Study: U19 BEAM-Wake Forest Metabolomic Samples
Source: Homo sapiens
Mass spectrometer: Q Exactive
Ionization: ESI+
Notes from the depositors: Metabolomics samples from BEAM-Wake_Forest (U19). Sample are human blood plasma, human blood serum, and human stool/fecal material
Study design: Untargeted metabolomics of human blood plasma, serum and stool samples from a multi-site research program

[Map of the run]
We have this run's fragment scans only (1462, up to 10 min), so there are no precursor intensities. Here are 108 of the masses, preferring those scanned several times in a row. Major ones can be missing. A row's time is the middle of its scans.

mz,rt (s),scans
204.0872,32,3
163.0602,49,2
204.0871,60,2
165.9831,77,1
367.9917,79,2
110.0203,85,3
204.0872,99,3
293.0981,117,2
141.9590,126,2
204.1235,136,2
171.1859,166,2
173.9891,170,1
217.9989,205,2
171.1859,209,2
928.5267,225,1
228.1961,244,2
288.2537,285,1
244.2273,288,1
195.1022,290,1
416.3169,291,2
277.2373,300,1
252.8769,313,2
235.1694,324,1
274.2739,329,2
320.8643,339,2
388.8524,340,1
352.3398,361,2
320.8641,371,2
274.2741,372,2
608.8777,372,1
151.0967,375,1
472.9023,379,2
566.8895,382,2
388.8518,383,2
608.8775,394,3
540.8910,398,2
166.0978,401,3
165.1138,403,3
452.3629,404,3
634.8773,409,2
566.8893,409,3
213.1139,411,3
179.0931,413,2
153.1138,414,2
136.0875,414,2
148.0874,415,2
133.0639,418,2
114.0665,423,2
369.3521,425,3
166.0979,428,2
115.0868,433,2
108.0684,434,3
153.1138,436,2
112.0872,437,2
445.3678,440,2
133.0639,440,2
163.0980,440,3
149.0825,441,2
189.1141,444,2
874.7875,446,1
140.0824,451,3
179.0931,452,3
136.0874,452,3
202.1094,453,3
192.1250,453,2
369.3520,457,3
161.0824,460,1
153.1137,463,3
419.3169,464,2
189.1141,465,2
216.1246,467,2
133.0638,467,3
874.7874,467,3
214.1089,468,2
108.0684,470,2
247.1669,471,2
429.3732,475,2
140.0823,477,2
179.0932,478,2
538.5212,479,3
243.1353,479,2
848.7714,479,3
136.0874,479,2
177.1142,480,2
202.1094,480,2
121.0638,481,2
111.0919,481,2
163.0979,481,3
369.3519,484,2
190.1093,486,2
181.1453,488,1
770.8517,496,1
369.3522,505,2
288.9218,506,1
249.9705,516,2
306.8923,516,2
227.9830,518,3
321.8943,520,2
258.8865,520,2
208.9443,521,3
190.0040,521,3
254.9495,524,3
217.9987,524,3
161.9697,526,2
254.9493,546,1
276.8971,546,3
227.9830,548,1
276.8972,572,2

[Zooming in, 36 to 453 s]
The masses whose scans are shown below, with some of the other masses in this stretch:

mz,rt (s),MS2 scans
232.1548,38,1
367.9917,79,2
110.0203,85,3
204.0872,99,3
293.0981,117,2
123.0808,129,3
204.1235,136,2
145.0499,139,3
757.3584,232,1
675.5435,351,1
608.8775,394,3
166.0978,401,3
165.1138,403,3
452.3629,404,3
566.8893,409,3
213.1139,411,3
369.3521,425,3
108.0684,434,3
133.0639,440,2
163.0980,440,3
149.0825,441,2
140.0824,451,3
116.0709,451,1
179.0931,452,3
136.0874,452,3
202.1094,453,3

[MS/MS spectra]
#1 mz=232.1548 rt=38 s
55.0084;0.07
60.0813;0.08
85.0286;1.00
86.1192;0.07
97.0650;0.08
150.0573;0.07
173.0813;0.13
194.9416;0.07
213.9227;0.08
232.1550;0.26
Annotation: Lipid: CAR 4:0 (C11H21NO4, [M+H]+).

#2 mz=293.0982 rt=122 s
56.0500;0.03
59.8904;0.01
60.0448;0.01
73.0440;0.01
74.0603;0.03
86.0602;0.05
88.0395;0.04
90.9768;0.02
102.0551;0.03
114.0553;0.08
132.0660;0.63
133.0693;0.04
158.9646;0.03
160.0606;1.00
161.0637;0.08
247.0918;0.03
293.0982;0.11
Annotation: Level 2: EDTA | C10H16N2O8 | [M+H]+ | O=C(O)CN(CCN(CC(=O)O)CC(=O)O)CC(=O)O. Class: Organic acids and derivatives > Carboxylic acids and derivatives.

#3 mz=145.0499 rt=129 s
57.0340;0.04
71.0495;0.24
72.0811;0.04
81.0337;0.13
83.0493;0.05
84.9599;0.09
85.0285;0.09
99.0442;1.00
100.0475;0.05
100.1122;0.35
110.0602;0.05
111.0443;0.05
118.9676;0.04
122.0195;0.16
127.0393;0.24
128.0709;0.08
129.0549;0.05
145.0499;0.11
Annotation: Assigned ions: 127.0393 C6H7O3+, 99.0442 C5H7O2+, 85.0285 C4H5O2+, 83.0493 C5H7O+, 81.0337 C5H5O+, 71.0495 C4H7O+. Composition C6H9O4+; not identified further. (p = 1.00)

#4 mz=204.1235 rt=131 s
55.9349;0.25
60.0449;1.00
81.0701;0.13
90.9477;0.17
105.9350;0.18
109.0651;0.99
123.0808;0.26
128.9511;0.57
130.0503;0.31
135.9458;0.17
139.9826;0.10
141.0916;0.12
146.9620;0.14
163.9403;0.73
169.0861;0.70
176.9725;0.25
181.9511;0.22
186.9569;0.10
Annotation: Composition C9H18NO4+; not identified further. (p = 0.95)

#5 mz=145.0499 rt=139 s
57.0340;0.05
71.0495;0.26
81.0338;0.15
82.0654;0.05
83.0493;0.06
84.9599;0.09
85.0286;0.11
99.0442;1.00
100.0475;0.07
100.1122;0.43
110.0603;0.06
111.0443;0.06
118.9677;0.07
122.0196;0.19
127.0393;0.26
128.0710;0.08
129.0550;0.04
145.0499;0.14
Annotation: Assigned product ions: 127.0393 C6H7O3+, 99.0442 C5H7O2+, 81.0338 C5H5O+, 71.0495 C4H7O+. Composition C6H9O4+; not identified further. (p = 1.00)

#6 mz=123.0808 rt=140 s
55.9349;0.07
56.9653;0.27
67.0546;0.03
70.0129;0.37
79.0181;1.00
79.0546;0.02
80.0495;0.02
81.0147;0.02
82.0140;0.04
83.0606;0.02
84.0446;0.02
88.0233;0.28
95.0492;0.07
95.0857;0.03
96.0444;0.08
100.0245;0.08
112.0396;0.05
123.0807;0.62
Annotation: Assigned product ions: 95.0492 C6H7O+, 79.0181 C5H3O+. Ion C8H11O+, likely [M+H]+ of C8H10O; structure open. (p = 0.97)

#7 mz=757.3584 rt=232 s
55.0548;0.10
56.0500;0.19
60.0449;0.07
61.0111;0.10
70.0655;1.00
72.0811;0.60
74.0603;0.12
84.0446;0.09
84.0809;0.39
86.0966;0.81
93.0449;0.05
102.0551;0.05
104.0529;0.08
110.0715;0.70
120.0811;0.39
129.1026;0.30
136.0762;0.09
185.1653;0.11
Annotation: Formula only (level 4): ion C31H57N4O15S+; adduct uncertain.

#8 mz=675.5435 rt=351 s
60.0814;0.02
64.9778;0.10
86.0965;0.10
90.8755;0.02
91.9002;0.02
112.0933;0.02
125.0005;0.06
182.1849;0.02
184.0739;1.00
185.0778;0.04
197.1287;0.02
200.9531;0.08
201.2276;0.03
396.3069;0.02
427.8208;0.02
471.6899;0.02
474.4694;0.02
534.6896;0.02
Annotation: sphingomyelin; SM 32:1;O2; C37H75N2O6P; [M+H]+.

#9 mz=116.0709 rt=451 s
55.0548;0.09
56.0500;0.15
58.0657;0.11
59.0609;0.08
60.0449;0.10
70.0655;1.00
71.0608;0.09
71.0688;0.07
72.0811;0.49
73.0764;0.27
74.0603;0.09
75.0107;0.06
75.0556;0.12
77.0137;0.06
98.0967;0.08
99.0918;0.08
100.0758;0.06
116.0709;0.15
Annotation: Assigned ions: 72.0811 C4H10N+, 70.0655 C4H8N+, 58.0657 C3H8N+, 56.0500 C3H6N+. Composition C5H10NO2+; not identified further. May be an in-source fragment. (p = 1.00)

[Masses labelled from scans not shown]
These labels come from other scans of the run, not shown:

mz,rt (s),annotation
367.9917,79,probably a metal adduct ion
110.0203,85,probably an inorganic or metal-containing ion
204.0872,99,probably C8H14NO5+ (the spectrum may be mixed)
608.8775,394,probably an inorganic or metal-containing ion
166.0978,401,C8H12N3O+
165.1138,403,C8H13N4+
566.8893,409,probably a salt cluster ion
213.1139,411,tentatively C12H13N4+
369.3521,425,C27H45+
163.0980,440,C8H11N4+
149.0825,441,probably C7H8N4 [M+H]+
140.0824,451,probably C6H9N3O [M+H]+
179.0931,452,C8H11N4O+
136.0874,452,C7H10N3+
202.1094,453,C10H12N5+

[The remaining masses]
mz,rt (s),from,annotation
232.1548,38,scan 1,"CAR 4:0, C11H21NO4 [M+H]+"
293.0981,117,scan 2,"putatively EDTA, C10H16N2O8 [M+H]+, usually a lab contaminant"
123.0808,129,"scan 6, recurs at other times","probably C8H10O [M+H]+ (perhaps background, or a peak's tail)"
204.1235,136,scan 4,C9H18NO4+
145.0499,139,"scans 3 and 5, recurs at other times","C6H9O4+ (perhaps background, or a peak's tail)"
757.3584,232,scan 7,C31H57N4O15S+
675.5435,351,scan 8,"SM 32:1;O2, C37H75N2O6P [M+H]+"
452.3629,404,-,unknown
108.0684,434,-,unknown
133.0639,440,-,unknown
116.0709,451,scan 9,C5H10NO2+